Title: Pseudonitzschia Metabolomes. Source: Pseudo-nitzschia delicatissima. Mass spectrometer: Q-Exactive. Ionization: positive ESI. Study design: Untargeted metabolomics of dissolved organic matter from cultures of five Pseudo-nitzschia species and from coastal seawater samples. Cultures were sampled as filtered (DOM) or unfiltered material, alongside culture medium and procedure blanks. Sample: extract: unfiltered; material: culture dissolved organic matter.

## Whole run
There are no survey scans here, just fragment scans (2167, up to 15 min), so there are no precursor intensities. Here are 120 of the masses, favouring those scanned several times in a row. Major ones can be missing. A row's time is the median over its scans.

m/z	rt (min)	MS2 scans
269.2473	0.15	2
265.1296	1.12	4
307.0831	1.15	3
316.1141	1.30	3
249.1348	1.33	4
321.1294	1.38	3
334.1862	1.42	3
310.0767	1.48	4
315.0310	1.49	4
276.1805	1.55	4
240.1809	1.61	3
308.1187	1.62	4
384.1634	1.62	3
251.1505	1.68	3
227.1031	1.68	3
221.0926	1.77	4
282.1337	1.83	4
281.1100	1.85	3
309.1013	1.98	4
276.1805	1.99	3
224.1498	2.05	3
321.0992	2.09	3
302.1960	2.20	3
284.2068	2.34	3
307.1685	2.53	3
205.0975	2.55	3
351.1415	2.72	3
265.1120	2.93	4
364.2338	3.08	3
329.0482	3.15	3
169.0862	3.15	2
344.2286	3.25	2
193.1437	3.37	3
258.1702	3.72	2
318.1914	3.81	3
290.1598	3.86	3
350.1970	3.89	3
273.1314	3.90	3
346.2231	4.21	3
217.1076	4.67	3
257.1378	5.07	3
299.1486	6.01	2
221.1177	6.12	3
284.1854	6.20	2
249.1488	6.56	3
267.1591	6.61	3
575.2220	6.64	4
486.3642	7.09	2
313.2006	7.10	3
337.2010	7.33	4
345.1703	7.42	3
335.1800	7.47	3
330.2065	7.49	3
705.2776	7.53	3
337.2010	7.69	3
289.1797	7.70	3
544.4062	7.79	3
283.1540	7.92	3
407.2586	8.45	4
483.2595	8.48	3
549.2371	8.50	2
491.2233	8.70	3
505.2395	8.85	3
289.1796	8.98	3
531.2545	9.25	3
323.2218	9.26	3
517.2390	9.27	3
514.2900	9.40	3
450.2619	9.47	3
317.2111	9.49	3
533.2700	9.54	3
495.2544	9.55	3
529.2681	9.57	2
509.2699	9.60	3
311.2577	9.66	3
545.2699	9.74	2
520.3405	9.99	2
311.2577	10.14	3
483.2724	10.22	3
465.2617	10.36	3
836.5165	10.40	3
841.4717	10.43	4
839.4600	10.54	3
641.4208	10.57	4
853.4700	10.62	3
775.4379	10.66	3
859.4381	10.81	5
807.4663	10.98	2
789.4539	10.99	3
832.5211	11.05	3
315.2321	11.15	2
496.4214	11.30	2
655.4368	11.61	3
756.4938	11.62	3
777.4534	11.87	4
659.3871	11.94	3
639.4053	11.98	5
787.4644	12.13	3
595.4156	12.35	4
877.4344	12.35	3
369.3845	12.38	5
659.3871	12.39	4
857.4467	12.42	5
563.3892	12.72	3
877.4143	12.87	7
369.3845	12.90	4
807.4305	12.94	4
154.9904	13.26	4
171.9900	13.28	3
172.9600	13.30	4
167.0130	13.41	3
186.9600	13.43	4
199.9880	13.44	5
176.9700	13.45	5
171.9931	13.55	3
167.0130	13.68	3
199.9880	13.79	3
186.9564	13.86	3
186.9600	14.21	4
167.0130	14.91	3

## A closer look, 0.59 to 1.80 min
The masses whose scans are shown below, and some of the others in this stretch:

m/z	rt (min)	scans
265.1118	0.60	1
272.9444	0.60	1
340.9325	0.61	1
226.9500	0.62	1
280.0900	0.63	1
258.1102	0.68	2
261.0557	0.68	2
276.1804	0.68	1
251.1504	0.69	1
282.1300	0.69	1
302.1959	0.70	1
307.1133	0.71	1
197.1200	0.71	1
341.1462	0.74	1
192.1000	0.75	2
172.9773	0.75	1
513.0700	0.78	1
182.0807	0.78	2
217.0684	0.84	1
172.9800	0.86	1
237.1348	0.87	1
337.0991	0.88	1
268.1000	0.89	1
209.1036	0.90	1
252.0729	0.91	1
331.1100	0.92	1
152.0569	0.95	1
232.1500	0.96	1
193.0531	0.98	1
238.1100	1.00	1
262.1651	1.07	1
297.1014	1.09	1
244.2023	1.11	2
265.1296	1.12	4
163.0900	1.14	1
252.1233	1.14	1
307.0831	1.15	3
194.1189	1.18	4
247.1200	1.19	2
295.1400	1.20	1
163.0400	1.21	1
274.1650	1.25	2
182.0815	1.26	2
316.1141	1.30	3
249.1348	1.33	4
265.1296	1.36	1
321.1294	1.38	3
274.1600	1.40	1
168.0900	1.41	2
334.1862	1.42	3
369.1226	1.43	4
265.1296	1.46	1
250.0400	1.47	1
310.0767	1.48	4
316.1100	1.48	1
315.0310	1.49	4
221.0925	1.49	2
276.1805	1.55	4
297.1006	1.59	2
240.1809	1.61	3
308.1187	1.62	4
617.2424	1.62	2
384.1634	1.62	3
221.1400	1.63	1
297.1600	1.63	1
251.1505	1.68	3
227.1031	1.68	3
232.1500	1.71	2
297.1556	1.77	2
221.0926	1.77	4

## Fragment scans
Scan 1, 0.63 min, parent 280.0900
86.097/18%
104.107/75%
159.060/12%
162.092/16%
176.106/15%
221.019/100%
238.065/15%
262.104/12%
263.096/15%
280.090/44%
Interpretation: By mass alone: 86.097 C5H12N+. Formula: undetermined. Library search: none.

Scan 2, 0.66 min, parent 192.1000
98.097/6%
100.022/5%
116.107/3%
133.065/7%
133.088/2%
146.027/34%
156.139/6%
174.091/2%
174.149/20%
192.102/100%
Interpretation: Ion formula probably C11H14NO2+.

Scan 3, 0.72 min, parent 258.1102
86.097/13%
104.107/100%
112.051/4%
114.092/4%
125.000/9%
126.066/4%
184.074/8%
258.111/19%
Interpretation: Ranked ion formulas (unconfirmed): C8H21NO6P+, score 0.53; C10H21KNO4+, score 0.13. Assuming C8H21NO6P+: fragments: 184.074 C5H15NO4P+, 125.000 C2H6O4P+, 114.092 C6H12NO+, 104.107 C5H14NO+, 86.097 C5H12N+. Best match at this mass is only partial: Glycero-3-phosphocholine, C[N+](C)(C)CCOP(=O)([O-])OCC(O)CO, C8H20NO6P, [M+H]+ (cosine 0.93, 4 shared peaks).

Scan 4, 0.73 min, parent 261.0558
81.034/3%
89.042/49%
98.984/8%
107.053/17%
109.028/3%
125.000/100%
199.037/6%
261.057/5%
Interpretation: Ranked ion formulas (unconfirmed): C7H18O6PS+, score 0.22; C12H14NaO3S+, score 0.11; C9H18KO4S+, score 0.08. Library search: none.

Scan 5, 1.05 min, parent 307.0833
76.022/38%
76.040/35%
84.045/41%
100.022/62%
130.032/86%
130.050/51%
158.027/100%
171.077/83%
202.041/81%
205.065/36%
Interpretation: By mass alone: 84.045 C4H6NO+, 76.040 C2H6NO2+. Formula: undetermined. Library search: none.

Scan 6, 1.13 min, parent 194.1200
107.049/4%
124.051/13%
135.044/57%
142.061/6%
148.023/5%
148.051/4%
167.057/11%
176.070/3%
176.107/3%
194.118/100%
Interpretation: Formula: undetermined. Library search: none.

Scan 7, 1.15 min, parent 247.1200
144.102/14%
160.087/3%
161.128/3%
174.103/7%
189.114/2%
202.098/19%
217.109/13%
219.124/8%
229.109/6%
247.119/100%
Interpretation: Ion C12H15N4O2+, likely [M+H]+ of C12H14N4O2; structure open.
Assigned peaks: 160.087: C9H10N3+ loss of C3H5NO2 | 174.103: C10H12N3+ loss of C2H3NO2 | 189.114: C10H13N4+ loss of C2H2O2 | 202.098: C11H12N3O+ loss of CH3NO | 217.109: C11H13N4O+ loss of CH2O | 219.124: C11H15N4O+ loss of CO | 229.109: C12H13N4O+ loss of H2O | 247.119: C12H15N4O2+ precursor

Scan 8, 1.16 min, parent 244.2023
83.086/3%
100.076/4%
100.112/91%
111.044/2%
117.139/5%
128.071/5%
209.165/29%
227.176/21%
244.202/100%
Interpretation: [M+H]+ of C12H25N3O2; best candidate, uncertain: N'-(6-aminohexyl)hexanediamide, NCCCCCCNC(=O)CCCCC(N)=O.
Possible structures for C12H25N3O2 [M+H]+ (probability): N'-(6-aminohexyl)hexanediamide, NCCCCCCNC(=O)CCCCC(N)=O 52% | other 48%
Assigned peaks: 100.112: C6H14N+ | 117.139: C6H17N2+ | 128.071: C6H10NO2+ | 209.165: C12H21N2O+ loss of H2O + NH3 | 227.176: C12H23N2O2+ loss of NH3 | 244.202: C12H26N3O2+ precursor

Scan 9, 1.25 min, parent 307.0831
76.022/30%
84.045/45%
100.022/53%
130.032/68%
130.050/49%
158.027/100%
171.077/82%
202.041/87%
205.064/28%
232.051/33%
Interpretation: Neutral losses: C2H5NO2 to 232.051. By mass alone: 84.045 C4H6NO+. Formula: undetermined. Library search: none.

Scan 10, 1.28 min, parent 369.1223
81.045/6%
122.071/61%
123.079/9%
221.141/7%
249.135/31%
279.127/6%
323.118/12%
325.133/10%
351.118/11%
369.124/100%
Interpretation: Ion formula probably C15H21N4O5S+. A better scan would help confirm this.
Assigned peaks: 81.045: C4H5N2+ | 122.071: C6H8N3+ | 123.079: C6H9N3+• | 221.141: C11H17N4O+ | 249.135: C12H17N4O2+ | 279.127: C13H19N4OS+ loss of C2H2O4 | 323.118: C14H19N4O3S+ loss of CH2O2 | 325.133: C14H21N4O3S+ loss of CO2 | 369.124: C15H21N4O5S+ precursor

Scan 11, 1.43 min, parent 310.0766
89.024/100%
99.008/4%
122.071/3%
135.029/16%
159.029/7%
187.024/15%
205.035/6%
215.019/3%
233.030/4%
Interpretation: Ion formula probably C10H16NO10+.
Possible structures for C10H12O10 [M+NH4]+ (probability): CC(=O)OC(CC(=O)OC(CC(=O)O)C(=O)O)C(=O)O (in silico) 6% | CC(=O)OC(CC(=O)O)C(=O)OC(CC(=O)O)C(=O)O (in silico) 5% | CC(=O)OC(CC(=O)O)C(=O)OC(=O)C(O)CC(=O)O 4% | other 85%
Assigned peaks: 89.024: C3H5O3+ | 99.008: C4H3O3+ | 135.029: C4H7O5+ | 159.029: C6H7O5+ | 187.024: C7H7O6+ | 205.035: C7H9O7+

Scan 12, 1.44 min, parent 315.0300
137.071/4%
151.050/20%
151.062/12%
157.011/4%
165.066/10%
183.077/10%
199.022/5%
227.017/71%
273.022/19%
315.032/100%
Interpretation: By mass alone: 137.071 C7H9N2O+. Formula: undetermined. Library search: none.

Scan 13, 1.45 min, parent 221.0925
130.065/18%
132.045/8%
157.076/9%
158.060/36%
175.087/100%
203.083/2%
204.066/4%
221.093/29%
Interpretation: [M+H]+ of C11H12N2O3; best candidate, uncertain: Oxindolylalanine, NC(CC1C(=O)Nc2ccccc21)C(=O)O.
Possible structures for C11H12N2O3 [M+H]+ (probability): Oxindolylalanine, NC(CC1C(=O)Nc2ccccc21)C(=O)O 64% | O=C(O)C1CC2c3ccccc3NOC2N1 4% | 2-(3-amino-2-oxo-3,4-dihydro-1H-quinolin-4-yl)acetic acid, NC1C(=O)Nc2ccccc2C1CC(=O)O 4% | O=C(O)C1CC2(O)c3ccccc3NC2N1 3% | other 25%
Assigned peaks: 130.065: C9H8N+ loss of C2H5NO3 | 132.045: C8H6NO+ loss of C3H7NO2 | 157.076: C10H9N2+ loss of CH2O2 + H2O | 158.060: C10H8NO+ loss of CH5NO2 | 175.087: C10H11N2O+ loss of CH2O2 | 221.093: C11H13N2O3+ precursor

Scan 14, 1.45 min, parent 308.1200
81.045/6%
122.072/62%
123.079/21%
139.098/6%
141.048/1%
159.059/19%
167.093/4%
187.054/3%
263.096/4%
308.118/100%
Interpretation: By mass alone: 122.072 C6H8N3+, 81.045 C4H5N2+. Formula: undetermined. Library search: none.

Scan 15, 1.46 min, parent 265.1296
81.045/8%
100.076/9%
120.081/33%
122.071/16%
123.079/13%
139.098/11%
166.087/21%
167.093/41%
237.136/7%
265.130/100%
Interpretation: Ion formula probably C12H17N4O3+. A better scan would help confirm this.
Assigned peaks: 81.045: C4H5N2+ | 100.076: C5H10NO+ | 120.081: C8H10N+ | 122.071: C6H8N3+ | 123.079: C6H9N3+• | 139.098: C6H11N4+ | 166.087: C9H12NO2+ loss of C3H5N3O | 167.093: C7H11N4O+ loss of C5H6O2 | 237.136: C11H17N4O2+ loss of CO | 265.130: C12H17N4O3+ precursor

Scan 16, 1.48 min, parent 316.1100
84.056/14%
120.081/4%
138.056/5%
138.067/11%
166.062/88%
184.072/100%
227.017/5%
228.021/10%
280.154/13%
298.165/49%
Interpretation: By mass alone: 138.067 C6H8N3O+, 138.056 C7H8NO2+, 84.056 C3H6N3+. Formula: undetermined. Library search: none.

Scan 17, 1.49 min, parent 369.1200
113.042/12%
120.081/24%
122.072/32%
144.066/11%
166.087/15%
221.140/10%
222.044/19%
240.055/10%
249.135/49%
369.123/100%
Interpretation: By mass alone: 166.087 C9H12NO2+, 144.066 C6H10NO3+, 122.072 C6H8N3+, 120.081 C8H10N+. Formula: undetermined. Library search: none.

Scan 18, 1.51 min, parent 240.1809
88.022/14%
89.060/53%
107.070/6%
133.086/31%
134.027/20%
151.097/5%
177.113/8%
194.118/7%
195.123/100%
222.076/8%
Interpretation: Ion C10H26NO5+, likely [M+NH4]+ of C10H22O5; structure open. A better scan would help confirm this.
Assigned peaks: 89.060: C4H9O2+ | 107.070: C4H11O3+ | 151.097: C6H15O4+ loss of C4H11NO | 177.113: C8H17O4+ | 195.123: C8H19O5+ loss of C2H7N

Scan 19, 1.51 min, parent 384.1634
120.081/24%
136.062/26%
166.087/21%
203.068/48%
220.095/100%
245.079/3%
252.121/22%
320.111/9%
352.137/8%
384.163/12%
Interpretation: Neutral losses: C5H8O4 to 252.121. By mass alone: 136.062 C5H6N5+, 120.081 C8H10N+. Ranked ion formulas (unconfirmed): C14H22N7O6+, score 0.10. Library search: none.

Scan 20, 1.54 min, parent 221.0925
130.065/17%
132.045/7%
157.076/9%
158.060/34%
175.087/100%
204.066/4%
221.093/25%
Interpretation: [M+H]+ of C11H12N2O3; best candidate, uncertain: Oxindolylalanine, NC(CC1C(=O)Nc2ccccc21)C(=O)O. Class: Indoles and derivatives.
Possible structures for C11H12N2O3 [M+H]+ (probability): Oxindolylalanine, NC(CC1C(=O)Nc2ccccc21)C(=O)O 64% | O=C(O)C1CC2c3ccccc3NOC2N1 4% | 2-(3-amino-2-oxo-3,4-dihydro-1H-quinolin-4-yl)acetic acid, NC1C(=O)Nc2ccccc2C1CC(=O)O 4% | O=C(O)C1CC2(O)c3ccccc3NC2N1 3% | other 25%
Assigned peaks: 130.065: C9H8N+ loss of C2H5NO3 | 132.045: C8H6NO+ loss of C3H7NO2 | 157.076: C10H9N2+ loss of CH2O2 + H2O | 158.060: C10H8NO+ loss of CH5NO2 | 175.087: C10H11N2O+ loss of CH2O2 | 204.066: C11H10NO3+ loss of NH3 | 221.093: C11H13N2O3+ precursor

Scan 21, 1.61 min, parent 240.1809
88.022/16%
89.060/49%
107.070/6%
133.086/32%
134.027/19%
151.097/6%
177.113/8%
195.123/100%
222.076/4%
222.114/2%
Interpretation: Likely 3,6,9,12-Tetraoxatetradecan-1-ol, CCOCCOCCOCCOCCO (C10H22O5, [M+NH4]+).
Possible structures for C10H22O5 [M+NH4]+ (probability): 3,6,9,12-Tetraoxatetradecan-1-ol, CCOCCOCCOCCOCCO 71% | other 29%
Assigned peaks: 89.060: C4H9O2+ | 107.070: C4H11O3+ (*OCCOCCO) | 151.097: C6H15O4+ (*OCCOCCOCCO) | 177.113: C8H17O4+ | 195.123: C8H19O5+ loss of C2H7N

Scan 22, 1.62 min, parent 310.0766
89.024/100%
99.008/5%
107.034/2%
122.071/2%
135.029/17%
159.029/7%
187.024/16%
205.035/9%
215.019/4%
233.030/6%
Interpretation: Ion formula probably C10H16NO10+.
Possible structures for C10H12O10 [M+NH4]+ (probability): CC(=O)OC(CC(=O)OC(CC(=O)O)C(=O)O)C(=O)O (in silico) 6% | CC(=O)OC(CC(=O)O)C(=O)OC(CC(=O)O)C(=O)O (in silico) 5% | CC(=O)OC(CC(=O)O)C(=O)OC(=O)C(O)CC(=O)O 4% | other 85%
Assigned peaks: 89.024: C3H5O3+ | 99.008: C4H3O3+ | 135.029: C4H7O5+ | 159.029: C6H7O5+ | 187.024: C7H7O6+ | 205.035: C7H9O7+ | 233.030: C8H9O8+ loss of C2H7NO2

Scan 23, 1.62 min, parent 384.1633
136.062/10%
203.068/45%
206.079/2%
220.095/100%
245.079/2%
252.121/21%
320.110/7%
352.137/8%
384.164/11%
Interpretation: Ion formula probably C16H27NNaO8+. Another ion of the same compound would help confirm this.
Assigned peaks: 203.068: C10H12NaO3+ | 220.095: C10H15NNaO3+ | 252.121: C11H19NNaO4+ | 352.137: C15H23NNaO7+ loss of CH4O | 384.164: C16H27NNaO8+ precursor

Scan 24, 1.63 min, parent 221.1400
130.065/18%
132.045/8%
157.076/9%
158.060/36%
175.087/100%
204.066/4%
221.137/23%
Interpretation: Ranked ion formulas (unconfirmed): C11H17N4O+, score 0.85. Assuming C11H17N4O+: assigned ions: 175.087 C10H11N2O+, 157.076 C10H9N2+, 132.045 C8H6NO+, 130.065 C9H8N+. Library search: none.

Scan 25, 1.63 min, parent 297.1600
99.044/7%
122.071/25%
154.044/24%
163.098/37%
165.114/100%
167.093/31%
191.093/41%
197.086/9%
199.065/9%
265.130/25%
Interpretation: By mass alone: 165.114 C8H13N4+, 163.098 C8H11N4+, 122.071 C6H8N3+, 99.044 C5H7O2+. Formula: undetermined. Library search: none.

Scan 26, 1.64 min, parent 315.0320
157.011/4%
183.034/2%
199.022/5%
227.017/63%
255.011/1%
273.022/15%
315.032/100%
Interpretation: Neutral losses: C2H2O to 273.022. Ranked ion formulas (unconfirmed): C16H11O5S+, score 0.37; C11H12ClN4O3S+, score 0.15. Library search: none.

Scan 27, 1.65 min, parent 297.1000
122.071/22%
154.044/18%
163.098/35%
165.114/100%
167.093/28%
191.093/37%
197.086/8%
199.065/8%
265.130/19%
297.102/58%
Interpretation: Ion C12H17N4O3S+, likely [M+H]+ of C12H16N4O3S; structure open.
Assigned peaks: 122.071: C6H8N3+ | 154.044: C6H8N3S+ | 163.098: C8H11N4+ | 165.114: C8H13N4+ | 167.093: C7H11N4O+ | 191.093: C9H11N4O+ | 197.086: C8H13N4S+ | 199.065: C7H11N4OS+ loss of C5H6O2 | 265.130: C12H17N4O3+ loss of S | 297.102: C12H17N4O3S+ precursor

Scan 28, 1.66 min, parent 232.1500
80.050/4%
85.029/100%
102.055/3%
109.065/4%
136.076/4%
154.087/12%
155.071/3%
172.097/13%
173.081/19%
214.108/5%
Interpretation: Formula: undetermined. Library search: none.

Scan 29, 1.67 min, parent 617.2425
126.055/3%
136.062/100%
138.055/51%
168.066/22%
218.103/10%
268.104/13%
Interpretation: Ion formula probably C24H37N6O13+.
Assigned peaks: 136.062: C5H6N5+ | 138.055: C7H8NO2+ | 168.066: C8H10NO3+ | 218.103: C9H16NO5+ | 268.104: C10H14N5O4+

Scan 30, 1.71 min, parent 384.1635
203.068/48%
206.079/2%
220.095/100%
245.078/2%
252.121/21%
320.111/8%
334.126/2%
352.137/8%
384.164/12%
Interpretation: Neutral losses: C5H8O4 to 252.121. Ranked ion formulas (unconfirmed): C16H27NNaO8+, score 0.64. If right, neutral C16H27NO8, [M+Na]+. Assuming C16H27NNaO8+: assigned ions: 352.137 C15H23NNaO7+, 252.121 C11H19NNaO4+, 220.095 C10H15NNaO3+, 203.068 C10H12NaO3+. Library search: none.

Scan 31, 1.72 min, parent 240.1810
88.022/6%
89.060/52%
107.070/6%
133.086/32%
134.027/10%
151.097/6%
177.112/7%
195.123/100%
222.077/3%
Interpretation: Likely 3,6,9,12-Tetraoxatetradecan-1-ol, CCOCCOCCOCCOCCO (C10H22O5, [M+NH4]+). Class: Organooxygen compounds.
Possible structures for C10H22O5 [M+NH4]+ (probability): 3,6,9,12-Tetraoxatetradecan-1-ol, CCOCCOCCOCCOCCO 72% | other 28%
Assigned peaks: 89.060: C4H9O2+ | 107.070: C4H11O3+ (*OCCOCCO) | 151.097: C6H15O4+ (*OCCOCCOCCO) | 177.112: C8H17O4+ | 195.123: C8H19O5+ loss of C2H7N

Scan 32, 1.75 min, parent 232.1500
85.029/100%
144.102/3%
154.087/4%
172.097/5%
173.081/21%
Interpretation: Formula: undetermined. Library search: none.

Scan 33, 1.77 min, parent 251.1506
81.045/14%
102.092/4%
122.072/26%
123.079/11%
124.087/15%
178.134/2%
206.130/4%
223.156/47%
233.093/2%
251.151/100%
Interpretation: Ion C12H19N4O2+, likely [M+H]+ of C12H18N4O2; structure open. Class: Diazines.
Possible structures for C12H18N4O2 [M+H]+ (probability): CC(=CCCO)N(C=O)Cc1cnc(C)nc1N 19% | CCC(=O)C(C)N(C=O)Cc1cnc(C)nc1N (in silico) 9% | other 72%
Assigned peaks: 81.045: C4H5N2+ | 102.092: C5H12NO+ | 122.072: C6H8N3+ | 123.079: C6H9N3+• | 124.087: C6H10N3+ | 206.130: C11H16N3O+ loss of CH3NO | 223.156: C11H19N4O+ loss of CO | 251.151: C12H19N4O2+ precursor

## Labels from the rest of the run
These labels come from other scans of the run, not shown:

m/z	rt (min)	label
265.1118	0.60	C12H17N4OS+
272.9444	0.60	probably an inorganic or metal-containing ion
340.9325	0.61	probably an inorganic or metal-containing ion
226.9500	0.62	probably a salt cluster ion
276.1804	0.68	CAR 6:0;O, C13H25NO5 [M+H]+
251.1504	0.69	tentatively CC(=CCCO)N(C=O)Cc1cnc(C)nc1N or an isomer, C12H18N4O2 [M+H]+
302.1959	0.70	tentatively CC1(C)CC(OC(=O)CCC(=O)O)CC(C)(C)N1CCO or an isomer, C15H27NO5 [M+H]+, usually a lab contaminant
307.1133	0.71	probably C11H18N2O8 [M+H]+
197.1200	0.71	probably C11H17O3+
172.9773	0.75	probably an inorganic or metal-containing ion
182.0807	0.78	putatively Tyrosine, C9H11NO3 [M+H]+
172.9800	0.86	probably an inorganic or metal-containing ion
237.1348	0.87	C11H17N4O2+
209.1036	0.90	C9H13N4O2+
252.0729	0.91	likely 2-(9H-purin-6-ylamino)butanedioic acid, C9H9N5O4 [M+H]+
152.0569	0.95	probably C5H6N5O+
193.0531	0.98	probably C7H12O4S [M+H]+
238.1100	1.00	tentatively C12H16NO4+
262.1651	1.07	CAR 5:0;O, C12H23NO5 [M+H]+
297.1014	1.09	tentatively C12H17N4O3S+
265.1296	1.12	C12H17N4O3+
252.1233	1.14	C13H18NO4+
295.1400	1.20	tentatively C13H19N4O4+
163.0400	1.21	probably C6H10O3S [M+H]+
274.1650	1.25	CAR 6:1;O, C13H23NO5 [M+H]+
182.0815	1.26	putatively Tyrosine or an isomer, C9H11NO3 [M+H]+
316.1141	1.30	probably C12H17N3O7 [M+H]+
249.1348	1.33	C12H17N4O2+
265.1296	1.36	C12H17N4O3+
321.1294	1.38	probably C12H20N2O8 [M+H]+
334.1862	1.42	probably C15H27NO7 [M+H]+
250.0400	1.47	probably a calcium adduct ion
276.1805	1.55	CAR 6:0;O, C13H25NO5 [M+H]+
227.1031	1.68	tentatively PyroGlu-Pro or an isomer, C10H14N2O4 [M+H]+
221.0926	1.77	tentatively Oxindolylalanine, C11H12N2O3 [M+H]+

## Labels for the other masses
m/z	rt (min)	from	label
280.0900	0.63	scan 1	unlabelled
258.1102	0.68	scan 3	unlabelled
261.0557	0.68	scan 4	unlabelled
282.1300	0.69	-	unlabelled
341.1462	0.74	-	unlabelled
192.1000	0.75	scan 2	tentatively C11H14NO2+
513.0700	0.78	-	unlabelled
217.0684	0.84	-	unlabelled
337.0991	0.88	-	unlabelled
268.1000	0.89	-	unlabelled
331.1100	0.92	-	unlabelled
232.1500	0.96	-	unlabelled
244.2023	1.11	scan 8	tentatively N'-(6-aminohexyl)hexanediamide, C12H25N3O2 [M+H]+, usually a lab contaminant
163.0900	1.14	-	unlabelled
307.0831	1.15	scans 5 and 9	unlabelled
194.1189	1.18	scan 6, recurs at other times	unlabelled (perhaps background, or a peak's tail)
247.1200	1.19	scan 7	probably C12H14N4O2 [M+H]+
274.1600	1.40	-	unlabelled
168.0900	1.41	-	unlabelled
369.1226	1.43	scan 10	tentatively C15H21N4O5S+
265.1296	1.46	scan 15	tentatively C12H17N4O3+
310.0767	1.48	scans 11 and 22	tentatively C10H16NO10+
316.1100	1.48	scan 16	unlabelled
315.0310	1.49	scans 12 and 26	unlabelled
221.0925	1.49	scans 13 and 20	tentatively Oxindolylalanine, C11H12N2O3 [M+H]+
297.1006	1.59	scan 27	probably C12H16N4O3S [M+H]+
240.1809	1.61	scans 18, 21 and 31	likely 3,6,9,12-Tetraoxatetradecan-1-ol, C10H22O5 [M+NH4]+, usually a lab contaminant
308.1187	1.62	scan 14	unlabelled
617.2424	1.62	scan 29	tentatively C24H37N6O13+
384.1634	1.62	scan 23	tentatively C16H27NNaO8+
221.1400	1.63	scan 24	unlabelled
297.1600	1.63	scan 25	unlabelled
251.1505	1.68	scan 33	probably C12H18N4O2 [M+H]+
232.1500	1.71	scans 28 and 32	unlabelled
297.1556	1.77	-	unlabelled